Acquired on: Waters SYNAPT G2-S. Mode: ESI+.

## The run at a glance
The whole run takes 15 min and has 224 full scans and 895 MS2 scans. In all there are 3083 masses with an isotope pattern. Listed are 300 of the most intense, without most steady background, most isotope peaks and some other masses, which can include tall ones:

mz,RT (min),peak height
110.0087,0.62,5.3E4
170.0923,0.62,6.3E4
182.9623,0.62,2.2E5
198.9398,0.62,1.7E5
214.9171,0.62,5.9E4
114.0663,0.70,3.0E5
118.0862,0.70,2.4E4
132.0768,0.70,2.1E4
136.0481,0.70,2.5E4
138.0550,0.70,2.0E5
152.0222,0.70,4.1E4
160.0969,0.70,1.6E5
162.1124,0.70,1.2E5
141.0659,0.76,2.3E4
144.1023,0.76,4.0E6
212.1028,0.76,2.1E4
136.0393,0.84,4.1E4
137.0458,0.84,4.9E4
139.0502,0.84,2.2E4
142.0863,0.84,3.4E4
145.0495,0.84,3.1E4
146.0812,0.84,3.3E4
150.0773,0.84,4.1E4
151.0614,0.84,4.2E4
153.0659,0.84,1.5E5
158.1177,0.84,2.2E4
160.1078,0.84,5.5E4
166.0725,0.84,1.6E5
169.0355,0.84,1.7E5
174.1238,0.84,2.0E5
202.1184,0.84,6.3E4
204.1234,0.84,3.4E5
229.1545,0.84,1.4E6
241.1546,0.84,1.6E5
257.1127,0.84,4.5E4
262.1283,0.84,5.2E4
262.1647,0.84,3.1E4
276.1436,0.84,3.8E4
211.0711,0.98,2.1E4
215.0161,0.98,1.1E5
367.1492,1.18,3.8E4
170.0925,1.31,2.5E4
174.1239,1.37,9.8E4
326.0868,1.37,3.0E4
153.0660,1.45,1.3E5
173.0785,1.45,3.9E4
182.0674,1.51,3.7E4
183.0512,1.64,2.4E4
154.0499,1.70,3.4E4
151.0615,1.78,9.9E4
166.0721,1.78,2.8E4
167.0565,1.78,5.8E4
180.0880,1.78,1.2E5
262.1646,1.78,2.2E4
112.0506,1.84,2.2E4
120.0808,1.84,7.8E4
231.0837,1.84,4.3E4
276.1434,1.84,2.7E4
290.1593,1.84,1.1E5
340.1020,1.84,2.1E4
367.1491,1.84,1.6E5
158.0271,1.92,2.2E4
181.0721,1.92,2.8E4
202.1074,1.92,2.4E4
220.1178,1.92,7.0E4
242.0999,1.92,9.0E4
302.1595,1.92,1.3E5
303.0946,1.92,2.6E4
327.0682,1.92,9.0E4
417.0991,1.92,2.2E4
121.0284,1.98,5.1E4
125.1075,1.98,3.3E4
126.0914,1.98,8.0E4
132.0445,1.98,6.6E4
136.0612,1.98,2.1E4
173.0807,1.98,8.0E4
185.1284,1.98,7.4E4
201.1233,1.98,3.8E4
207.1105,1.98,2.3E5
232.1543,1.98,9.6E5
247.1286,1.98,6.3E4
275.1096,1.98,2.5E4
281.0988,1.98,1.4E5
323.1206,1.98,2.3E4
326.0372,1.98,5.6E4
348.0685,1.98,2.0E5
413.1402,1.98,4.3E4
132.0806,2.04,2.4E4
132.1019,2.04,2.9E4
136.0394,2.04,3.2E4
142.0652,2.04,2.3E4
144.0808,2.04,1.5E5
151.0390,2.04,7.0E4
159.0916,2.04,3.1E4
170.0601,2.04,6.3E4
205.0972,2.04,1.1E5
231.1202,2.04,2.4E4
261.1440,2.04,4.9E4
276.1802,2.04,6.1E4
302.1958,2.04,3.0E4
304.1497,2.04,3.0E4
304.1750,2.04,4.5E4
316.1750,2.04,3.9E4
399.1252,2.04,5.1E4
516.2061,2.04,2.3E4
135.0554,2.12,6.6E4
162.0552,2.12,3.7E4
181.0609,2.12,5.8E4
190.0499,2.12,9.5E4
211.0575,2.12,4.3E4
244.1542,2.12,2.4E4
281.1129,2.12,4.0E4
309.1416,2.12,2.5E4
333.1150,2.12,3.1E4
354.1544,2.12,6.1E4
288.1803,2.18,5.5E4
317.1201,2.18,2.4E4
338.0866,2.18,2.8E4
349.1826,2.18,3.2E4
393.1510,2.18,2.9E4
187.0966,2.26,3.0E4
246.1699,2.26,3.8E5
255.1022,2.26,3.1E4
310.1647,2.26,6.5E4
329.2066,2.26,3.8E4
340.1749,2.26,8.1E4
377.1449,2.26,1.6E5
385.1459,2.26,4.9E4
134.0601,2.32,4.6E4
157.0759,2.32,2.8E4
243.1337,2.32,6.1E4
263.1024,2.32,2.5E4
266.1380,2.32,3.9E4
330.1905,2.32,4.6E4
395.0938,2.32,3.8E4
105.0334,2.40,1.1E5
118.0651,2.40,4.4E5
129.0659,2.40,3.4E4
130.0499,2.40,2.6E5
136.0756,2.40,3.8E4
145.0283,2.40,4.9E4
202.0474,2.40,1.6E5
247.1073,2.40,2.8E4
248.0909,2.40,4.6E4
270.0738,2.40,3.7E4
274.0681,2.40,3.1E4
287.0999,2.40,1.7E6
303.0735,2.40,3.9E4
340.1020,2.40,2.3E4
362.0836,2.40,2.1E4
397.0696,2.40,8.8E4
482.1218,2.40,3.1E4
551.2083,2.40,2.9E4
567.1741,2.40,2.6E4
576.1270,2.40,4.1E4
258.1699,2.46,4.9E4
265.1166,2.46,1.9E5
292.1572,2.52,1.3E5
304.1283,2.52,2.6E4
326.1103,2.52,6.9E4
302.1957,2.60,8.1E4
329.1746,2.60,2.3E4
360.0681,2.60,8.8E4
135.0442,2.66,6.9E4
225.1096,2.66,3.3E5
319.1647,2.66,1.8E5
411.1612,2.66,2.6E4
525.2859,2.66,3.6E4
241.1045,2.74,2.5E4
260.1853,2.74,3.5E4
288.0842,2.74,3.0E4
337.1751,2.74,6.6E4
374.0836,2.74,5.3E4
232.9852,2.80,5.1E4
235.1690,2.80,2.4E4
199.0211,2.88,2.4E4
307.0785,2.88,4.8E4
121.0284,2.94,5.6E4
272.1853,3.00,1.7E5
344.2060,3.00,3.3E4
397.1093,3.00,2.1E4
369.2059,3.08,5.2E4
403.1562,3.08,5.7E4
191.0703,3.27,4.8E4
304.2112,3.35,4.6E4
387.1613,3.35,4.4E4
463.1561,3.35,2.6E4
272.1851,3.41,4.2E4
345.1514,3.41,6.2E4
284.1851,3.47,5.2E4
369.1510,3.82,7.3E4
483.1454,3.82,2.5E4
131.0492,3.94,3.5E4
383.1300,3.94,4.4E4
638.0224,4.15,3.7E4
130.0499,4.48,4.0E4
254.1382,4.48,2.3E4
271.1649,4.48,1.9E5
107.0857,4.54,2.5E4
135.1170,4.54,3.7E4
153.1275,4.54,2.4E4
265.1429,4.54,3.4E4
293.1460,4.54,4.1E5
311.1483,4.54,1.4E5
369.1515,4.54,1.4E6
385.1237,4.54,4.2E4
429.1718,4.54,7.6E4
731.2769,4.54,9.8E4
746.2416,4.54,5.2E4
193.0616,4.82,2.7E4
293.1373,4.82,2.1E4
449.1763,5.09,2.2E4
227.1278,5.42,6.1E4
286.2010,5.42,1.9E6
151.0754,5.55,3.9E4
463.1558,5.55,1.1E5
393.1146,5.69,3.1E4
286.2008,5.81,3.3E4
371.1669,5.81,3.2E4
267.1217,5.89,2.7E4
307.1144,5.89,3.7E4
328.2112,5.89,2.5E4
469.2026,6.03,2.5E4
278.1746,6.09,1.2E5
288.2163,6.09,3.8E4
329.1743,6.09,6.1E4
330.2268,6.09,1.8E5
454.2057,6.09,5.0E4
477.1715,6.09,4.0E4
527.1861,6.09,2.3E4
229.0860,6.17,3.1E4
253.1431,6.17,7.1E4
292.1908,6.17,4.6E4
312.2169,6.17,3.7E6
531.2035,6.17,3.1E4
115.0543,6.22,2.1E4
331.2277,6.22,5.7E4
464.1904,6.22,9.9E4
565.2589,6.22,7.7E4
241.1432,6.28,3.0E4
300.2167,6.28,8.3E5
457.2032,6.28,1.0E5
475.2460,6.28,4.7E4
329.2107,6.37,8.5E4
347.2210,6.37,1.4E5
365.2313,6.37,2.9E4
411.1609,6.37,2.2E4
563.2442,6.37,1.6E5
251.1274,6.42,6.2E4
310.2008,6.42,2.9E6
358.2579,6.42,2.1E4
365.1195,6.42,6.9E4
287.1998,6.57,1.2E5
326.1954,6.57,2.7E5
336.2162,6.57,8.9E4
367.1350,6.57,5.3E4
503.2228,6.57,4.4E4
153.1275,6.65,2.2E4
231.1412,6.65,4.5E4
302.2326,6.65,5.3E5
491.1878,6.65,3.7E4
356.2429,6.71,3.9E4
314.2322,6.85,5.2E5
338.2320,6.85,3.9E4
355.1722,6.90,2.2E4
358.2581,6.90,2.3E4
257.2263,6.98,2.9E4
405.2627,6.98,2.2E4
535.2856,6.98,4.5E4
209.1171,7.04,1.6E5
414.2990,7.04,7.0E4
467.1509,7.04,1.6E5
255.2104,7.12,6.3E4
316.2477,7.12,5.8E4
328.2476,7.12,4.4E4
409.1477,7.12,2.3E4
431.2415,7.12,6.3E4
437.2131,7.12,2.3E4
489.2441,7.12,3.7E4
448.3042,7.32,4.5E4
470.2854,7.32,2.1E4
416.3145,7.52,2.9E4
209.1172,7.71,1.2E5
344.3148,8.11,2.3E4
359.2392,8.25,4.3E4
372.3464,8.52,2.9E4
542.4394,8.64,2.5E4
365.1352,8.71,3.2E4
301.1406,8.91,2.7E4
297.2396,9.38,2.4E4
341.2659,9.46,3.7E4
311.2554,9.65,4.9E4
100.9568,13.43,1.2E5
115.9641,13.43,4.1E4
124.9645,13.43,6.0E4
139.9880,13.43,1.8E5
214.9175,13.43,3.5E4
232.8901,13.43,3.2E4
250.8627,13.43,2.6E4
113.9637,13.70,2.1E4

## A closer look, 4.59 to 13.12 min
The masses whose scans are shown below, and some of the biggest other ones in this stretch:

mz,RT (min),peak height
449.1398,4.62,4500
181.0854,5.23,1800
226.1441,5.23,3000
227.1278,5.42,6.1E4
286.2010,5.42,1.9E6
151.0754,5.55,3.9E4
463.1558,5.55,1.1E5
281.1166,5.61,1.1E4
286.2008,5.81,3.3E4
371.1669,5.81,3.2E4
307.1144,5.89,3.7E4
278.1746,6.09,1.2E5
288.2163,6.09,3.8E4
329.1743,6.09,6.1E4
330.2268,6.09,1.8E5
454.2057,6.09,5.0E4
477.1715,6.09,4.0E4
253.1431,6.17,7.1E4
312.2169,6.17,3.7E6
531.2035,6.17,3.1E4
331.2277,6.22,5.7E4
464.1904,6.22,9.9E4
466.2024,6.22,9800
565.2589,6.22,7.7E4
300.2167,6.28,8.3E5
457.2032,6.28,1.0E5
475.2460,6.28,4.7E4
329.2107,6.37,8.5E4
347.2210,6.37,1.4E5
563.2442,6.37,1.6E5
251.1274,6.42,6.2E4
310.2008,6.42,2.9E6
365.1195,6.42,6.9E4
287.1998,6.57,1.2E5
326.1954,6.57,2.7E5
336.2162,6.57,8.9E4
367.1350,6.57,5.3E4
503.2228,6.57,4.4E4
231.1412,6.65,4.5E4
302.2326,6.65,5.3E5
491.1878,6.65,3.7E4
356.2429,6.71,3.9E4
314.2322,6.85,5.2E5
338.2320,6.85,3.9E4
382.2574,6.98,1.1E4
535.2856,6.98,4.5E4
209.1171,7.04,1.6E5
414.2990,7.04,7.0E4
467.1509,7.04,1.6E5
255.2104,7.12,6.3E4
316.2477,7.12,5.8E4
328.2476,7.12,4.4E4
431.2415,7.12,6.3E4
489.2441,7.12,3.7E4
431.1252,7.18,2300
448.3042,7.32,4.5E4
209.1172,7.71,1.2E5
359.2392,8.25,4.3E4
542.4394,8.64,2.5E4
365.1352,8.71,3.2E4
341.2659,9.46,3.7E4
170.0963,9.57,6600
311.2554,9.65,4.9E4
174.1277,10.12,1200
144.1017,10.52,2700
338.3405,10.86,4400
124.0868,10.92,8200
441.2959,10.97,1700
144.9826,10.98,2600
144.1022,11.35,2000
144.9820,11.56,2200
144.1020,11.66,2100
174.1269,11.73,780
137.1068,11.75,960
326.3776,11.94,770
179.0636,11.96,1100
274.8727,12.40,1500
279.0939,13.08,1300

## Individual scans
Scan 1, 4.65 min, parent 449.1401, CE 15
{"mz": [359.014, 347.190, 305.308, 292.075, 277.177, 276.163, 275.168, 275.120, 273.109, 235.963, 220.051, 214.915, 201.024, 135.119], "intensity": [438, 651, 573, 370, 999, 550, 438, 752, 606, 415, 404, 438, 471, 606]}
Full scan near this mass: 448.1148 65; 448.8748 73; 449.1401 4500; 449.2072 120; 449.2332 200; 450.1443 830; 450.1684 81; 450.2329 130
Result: Losses from the precursor: C6H8O6 to 273.109.

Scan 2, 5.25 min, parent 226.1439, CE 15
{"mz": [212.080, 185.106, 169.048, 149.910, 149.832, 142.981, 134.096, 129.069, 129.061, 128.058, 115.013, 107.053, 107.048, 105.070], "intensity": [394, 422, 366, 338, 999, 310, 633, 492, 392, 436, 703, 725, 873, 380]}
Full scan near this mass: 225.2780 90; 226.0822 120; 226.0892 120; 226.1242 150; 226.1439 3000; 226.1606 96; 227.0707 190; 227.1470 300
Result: Ion formula probably C12H20NO3+. Much of the strong signal is not assigned to this ion.

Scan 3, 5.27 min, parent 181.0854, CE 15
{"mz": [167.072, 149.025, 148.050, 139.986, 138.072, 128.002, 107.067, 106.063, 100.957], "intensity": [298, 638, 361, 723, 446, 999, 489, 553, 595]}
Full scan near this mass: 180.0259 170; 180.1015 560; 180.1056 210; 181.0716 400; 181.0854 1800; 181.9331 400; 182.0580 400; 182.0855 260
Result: Ion formula probably C10H13O3+. This scan alone may not settle the call. Much of the strong signal is not assigned to this ion. The spectrum may be mixed.

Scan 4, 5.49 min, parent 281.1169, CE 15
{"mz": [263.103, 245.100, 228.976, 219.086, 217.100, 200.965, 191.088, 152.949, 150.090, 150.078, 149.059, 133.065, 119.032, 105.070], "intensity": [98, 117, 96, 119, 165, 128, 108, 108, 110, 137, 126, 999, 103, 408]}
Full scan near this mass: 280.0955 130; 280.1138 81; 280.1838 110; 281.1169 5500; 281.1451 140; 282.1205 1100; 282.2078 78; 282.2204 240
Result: The ion is C18H17O3+. (p = 0.97).
Peak assignments: 217.100 C17H13+ (loss of CH2O2 + H2O) | 149.059 C9H9O2+ (loss of C9H8O) | 133.065 C9H9O+ (loss of C9H8O2) | 105.070 C8H9+ (loss of C10H8O3)

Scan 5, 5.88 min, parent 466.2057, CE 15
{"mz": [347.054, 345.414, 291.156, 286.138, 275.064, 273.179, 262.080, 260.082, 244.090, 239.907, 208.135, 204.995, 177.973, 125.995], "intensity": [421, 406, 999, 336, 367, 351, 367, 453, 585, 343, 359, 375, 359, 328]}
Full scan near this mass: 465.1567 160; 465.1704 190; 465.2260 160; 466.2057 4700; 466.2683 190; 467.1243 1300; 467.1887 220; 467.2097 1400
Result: The ion is C23H32NO9+. This scan alone may not settle the call. Much of the strong signal is not assigned to this ion.

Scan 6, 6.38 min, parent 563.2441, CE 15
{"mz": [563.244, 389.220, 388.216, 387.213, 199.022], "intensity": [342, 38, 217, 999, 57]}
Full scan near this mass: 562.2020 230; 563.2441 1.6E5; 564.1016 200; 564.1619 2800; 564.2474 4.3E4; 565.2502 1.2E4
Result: Ion C27H40NaO11+, likely [M+Na]+ of C27H40O11; structure open. (p = 0.98).
Candidates for C27H40O11 [M+Na]+, with the chance of each: Tetrahydroaldosterone-3-glucuronide, CC12CCC(OC3OC(C(=O)O)C(O)C(O)C3O)CC1CCC1C2C2CC3(C(O)O2)C(C(=O)CO)CCC13: 17% | CC12CCC(O)CC1CCC1C2C(=O)CC2(C)C1CCC2(O)C(=O)COC1OC(C(=O)O)C(O)C(O)C1O: 12% | other: 71%
Peak assignments: 563.244 C27H40NaO11+ precursor | 387.213 C21H32NaO5+ (loss of C6H8O6) | 199.022 C6H8NaO6+

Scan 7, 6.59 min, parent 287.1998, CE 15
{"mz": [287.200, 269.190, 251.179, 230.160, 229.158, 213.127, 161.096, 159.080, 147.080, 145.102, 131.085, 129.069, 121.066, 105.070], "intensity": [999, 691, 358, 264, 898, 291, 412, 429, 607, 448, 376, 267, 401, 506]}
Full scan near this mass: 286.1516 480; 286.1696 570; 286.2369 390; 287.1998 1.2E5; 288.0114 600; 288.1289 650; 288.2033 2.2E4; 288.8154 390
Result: The ion is C19H27O2+. (p = 0.99).
Peak assignments: 287.200 C19H27O2+ precursor | 269.190 C19H25O+ (loss of H2O) | 251.179 C19H23+ (loss of 2 H2O) | 229.158 C16H21O+ (loss of C3H6O) | 213.127 C15H17O+ (loss of C4H10O) | 161.096 C11H13O+ (loss of C8H14O) | 159.080 C11H11O+ (loss of C8H16O) | 147.080 C10H11O+ (loss of C9H16O) | 145.102 C11H13+ (loss of C8H14O2) | 131.085 C10H11+ (loss of C9H16O2) | 129.069 C10H9+ (loss of C9H18O2) | 121.066 C8H9O+ (loss of C11H18O) | 105.070 C8H9+ (loss of C11H18O2)

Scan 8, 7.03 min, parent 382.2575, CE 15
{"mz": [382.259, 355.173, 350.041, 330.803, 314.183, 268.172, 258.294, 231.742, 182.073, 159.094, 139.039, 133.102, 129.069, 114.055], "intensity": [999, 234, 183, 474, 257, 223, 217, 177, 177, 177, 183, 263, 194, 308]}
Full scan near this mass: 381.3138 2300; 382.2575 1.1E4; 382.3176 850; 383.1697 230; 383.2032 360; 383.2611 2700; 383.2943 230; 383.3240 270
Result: By mass alone: 133.102 C10H13+, 114.055 C5H8NO2+.

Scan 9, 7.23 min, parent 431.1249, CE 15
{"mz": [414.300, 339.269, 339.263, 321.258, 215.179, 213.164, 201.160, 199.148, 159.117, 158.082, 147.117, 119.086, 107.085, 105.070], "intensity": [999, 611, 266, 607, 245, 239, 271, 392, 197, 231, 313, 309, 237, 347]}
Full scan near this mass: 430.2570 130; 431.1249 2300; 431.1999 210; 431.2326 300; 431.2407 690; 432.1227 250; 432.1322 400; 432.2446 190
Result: By mass alone: 159.117 C12H15+, 147.117 C11H15+, 119.086 C9H11+, 105.070 C8H9+. The spectrum may be mixed.

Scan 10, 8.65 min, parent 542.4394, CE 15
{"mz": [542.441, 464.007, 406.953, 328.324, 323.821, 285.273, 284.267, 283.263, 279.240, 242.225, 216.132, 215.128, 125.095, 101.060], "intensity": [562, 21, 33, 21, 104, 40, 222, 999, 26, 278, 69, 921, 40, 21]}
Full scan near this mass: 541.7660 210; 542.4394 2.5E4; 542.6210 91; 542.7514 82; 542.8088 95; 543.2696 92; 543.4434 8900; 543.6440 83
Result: Ion formula probably C31H60NO6+. (p = 0.67).
Candidates for C31H60NO6 [M]+, with the chance of each: CCCCCCCCCCCCCCCC(=O)OCC[N+](C)(C)CCOC(=O)CCCCCCCC(=O)O (in silico): 15% | other: 85%
Peak assignments: 542.441 C31H60NO6+ precursor | 283.263 C18H35O2+ | 215.128 C11H19O4+ | 125.095 C8H13O+

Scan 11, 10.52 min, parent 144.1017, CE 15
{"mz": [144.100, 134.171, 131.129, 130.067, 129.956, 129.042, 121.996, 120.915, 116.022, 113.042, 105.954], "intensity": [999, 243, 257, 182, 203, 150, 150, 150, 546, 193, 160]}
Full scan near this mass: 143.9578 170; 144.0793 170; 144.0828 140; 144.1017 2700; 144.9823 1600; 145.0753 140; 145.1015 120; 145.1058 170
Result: Ion formula probably C7H14NO2+. Much of the strong signal is not assigned to this ion.

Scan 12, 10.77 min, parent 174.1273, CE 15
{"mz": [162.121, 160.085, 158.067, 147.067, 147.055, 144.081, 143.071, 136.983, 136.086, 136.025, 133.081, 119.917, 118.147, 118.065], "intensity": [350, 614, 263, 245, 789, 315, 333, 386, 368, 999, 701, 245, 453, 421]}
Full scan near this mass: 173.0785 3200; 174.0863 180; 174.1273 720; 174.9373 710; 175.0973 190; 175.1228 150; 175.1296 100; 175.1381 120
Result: Ion formula probably C12H16N+. This scan alone may not settle the call. Much of the strong signal is not assigned to this ion. The spectrum may be mixed.

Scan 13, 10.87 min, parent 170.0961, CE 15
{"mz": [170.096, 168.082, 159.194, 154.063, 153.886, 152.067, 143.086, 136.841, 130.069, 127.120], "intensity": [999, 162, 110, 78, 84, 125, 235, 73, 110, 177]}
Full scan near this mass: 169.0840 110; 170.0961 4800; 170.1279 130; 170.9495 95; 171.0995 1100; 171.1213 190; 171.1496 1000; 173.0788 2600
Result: Ion formula probably C12H12N+.

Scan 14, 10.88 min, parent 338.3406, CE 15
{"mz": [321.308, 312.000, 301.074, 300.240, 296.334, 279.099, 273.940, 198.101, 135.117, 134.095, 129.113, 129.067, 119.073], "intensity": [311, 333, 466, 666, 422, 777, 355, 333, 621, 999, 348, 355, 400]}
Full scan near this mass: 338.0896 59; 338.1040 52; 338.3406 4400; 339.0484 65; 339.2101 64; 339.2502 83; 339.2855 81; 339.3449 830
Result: Ion formula probably C22H44NO+. This scan alone may not settle the call. Much of the strong signal is not assigned to this ion.

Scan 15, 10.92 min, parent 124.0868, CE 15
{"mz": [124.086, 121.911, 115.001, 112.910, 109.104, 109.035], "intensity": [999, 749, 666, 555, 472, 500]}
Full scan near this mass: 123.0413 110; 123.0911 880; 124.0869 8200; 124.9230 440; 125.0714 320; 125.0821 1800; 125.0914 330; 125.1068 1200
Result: Ion formula probably C6H10N3+. This scan alone may not settle the call. Much of the strong signal is not assigned to this ion.

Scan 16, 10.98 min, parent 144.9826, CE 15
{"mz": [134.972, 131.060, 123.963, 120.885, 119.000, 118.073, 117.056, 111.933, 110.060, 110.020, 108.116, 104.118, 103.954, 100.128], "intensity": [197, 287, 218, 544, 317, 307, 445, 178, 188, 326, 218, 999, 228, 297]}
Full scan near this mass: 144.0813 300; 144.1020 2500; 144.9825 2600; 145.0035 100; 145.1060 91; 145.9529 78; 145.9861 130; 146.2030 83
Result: Ion formula probably C5H2N2NaS+. This scan alone may not settle the call. Much of the strong signal is not assigned to this ion.

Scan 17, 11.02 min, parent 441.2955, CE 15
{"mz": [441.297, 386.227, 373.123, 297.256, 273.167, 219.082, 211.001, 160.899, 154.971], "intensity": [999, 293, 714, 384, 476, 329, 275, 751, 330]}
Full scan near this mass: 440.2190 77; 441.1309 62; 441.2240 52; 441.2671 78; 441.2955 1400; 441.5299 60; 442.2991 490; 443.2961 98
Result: Ion formula probably C26H42NaO4+. Another ion of the same compound would help confirm this.

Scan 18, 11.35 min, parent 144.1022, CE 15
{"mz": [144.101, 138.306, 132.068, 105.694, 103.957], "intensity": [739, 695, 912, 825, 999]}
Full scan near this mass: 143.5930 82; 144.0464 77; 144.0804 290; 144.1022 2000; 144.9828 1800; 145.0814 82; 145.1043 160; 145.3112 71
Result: The ion is C7H14NO2+. This scan alone may not settle the call. Much of the strong signal is not assigned to this ion.

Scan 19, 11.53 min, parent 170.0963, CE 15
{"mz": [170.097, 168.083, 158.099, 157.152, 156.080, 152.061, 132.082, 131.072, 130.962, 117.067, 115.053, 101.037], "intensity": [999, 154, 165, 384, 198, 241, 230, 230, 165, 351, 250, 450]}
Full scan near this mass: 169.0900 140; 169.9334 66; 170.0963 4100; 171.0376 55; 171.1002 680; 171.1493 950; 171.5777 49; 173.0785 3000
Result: Ion formula probably C12H12N+. This scan alone may not settle the call.

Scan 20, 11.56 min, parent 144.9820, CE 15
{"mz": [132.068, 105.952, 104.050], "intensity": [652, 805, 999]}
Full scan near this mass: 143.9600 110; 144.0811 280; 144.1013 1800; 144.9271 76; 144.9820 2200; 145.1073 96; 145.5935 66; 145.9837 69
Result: Ion formula probably C5H2N2NaS+. This scan alone may not settle the call. Much of the strong signal is not assigned to this ion.

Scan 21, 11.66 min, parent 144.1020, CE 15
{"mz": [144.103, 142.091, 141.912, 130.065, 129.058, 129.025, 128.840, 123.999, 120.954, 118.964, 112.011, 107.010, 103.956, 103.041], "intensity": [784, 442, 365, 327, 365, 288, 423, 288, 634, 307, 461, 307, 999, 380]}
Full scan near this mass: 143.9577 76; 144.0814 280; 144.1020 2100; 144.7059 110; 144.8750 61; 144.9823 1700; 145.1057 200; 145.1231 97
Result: Ion formula probably C7H14NO2+. Much of the strong signal is not assigned to this ion.

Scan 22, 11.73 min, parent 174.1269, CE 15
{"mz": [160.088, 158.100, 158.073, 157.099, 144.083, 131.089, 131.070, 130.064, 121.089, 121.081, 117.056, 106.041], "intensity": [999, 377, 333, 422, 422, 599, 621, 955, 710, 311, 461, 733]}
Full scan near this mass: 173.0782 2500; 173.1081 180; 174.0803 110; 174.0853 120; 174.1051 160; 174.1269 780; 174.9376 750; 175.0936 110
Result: Ion formula probably C12H16N+. Much of the strong signal is not assigned to this ion. The spectrum may be mixed.

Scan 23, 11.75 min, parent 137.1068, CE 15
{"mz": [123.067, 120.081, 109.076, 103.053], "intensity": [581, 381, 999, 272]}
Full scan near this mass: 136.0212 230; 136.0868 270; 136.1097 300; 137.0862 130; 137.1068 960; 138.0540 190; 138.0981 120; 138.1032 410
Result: Ion C8H13N2+, likely [M+H]+ of C8H12N2; structure open. (p = 0.84) The spectrum may be mixed.
Peak assignments: 120.081 C8H10N+ (loss of NH3) | 109.076 C6H9N2+ (loss of C2H4)

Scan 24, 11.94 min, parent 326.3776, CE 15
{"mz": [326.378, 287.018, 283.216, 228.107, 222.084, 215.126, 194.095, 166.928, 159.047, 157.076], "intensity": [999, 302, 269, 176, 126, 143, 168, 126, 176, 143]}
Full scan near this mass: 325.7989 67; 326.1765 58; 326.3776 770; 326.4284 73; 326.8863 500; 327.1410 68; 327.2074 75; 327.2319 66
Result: Ion formula probably C22H48N+. This scan alone may not settle the call. Much of the strong signal is not assigned to this ion. The spectrum may be mixed.

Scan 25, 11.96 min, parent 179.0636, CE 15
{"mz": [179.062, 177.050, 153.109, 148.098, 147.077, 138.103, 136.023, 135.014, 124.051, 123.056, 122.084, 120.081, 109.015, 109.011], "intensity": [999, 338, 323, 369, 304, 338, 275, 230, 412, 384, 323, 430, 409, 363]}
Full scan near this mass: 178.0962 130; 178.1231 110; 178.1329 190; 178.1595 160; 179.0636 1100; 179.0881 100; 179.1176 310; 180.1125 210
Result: The ion is C9H11N2S+. This scan alone may not settle the call. The spectrum may be mixed.

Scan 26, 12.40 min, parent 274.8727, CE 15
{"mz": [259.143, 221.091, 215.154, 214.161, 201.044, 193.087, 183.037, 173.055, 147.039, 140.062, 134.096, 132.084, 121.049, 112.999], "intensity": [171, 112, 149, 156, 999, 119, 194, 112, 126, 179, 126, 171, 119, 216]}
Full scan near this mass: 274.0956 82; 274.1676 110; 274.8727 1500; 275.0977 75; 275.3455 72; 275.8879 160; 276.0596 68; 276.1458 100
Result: Unknown.

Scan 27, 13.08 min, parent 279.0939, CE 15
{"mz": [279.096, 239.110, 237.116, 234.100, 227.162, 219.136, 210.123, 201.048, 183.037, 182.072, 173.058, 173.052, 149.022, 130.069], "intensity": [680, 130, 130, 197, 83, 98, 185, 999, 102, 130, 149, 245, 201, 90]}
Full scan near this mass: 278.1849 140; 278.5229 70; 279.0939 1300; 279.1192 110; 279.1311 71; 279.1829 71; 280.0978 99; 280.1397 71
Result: C18H15OP, seen as [M+H]+; assigned to Triphenylphosphine oxide, O=P(c1ccccc1)(c1ccccc1)c1ccccc1. (p = 1.00). Class: Benzene and substituted derivatives.
Candidates for C18H15OP [M+H]+, with the chance of each: Triphenylphosphine oxide, O=P(c1ccccc1)(c1ccccc1)c1ccccc1: 100% | other: 0%
Peak assignments: 279.096 C18H16OP+ precursor | 201.048 C12H10OP+ (loss of C6H6)

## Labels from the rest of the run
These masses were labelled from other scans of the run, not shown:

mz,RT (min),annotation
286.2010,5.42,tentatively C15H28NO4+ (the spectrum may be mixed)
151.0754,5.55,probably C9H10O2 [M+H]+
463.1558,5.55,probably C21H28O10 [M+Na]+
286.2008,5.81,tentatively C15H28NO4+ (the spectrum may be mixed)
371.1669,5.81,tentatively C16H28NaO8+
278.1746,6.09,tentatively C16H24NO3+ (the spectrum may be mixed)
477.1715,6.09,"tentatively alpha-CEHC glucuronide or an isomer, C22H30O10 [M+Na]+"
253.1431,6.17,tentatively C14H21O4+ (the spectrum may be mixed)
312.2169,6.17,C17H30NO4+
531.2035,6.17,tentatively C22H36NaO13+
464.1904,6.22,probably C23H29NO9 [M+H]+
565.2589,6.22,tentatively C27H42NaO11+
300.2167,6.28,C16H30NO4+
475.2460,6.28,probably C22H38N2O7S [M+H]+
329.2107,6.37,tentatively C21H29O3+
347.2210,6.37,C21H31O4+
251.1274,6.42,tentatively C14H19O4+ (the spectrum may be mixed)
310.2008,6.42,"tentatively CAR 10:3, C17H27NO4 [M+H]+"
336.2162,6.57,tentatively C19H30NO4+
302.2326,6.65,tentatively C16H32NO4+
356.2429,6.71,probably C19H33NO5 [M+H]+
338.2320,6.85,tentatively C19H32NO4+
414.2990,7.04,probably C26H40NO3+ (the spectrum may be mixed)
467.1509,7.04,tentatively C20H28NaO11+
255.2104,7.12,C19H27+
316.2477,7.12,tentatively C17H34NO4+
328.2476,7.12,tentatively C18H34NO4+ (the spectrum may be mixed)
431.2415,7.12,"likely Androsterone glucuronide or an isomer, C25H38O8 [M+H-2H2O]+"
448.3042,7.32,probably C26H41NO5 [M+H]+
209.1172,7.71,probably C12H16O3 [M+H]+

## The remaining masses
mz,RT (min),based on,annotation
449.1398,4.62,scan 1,not assigned
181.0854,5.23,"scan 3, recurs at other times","tentatively C10H13O3+ (the spectrum may be mixed) (perhaps background, or a peak's tail)"
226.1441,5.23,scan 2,tentatively C12H20NO3+ (the spectrum may be mixed)
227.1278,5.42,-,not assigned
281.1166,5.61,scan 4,C18H17O3+
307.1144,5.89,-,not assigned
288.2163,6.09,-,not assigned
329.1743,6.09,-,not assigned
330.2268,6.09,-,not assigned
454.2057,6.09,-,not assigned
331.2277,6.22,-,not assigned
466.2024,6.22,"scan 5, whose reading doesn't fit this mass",not assigned
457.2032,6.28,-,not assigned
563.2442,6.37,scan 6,probably C27H40O11 [M+Na]+
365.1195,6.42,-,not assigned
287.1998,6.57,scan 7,C19H27O2+
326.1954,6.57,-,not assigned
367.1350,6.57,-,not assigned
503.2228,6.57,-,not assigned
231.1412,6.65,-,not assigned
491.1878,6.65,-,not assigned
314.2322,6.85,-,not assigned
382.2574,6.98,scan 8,not assigned
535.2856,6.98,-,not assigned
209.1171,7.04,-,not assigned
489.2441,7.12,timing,probably [M+Na]+ of the molecule that gives 431.2415 (likely Androsterone glucuronide or an isomer)
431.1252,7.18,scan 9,not assigned
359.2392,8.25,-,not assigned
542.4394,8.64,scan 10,tentatively C31H60NO6+
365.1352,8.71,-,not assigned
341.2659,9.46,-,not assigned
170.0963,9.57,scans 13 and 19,tentatively C12H12N+
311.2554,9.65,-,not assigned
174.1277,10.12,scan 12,tentatively C12H16N+ (the spectrum may be mixed)
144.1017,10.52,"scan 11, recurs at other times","tentatively C7H14NO2+ (the spectrum may be mixed) (perhaps background, or a peak's tail)"
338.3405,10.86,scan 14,tentatively C22H44NO+ (the spectrum may be mixed)
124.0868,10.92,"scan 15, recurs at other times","tentatively C6H10N3+ (the spectrum may be mixed) (perhaps background, or a peak's tail)"
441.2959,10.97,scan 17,tentatively C26H42NaO4+
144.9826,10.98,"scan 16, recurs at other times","tentatively C5H2N2NaS+ (the spectrum may be mixed) (perhaps background, or a peak's tail)"
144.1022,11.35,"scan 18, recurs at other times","probably C7H14NO2+ (the spectrum may be mixed) (perhaps background, or a peak's tail)"
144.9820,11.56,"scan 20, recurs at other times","tentatively C5H2N2NaS+ (the spectrum may be mixed) (perhaps background, or a peak's tail)"
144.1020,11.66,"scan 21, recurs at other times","tentatively C7H14NO2+ (the spectrum may be mixed) (perhaps background, or a peak's tail)"
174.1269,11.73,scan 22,tentatively C12H16N+ (the spectrum may be mixed)
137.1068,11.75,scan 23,probably C8H12N2 [M+H]+ (the spectrum may be mixed)
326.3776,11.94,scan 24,tentatively C22H48N+ (the spectrum may be mixed)
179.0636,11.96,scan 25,probably C9H11N2S+ (the spectrum may be mixed)
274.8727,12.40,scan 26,not assigned
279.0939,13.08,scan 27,"Triphenylphosphine oxide, C18H15OP [M+H]+, usually a lab contaminant"

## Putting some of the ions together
- At 7.12 min, 2 masses probably come from one molecule, likely Androsterone glucuronide or an isomer (C25H38O8): 431.2415 [M+H-2H2O]+ and 489.2441 [M+Na]+.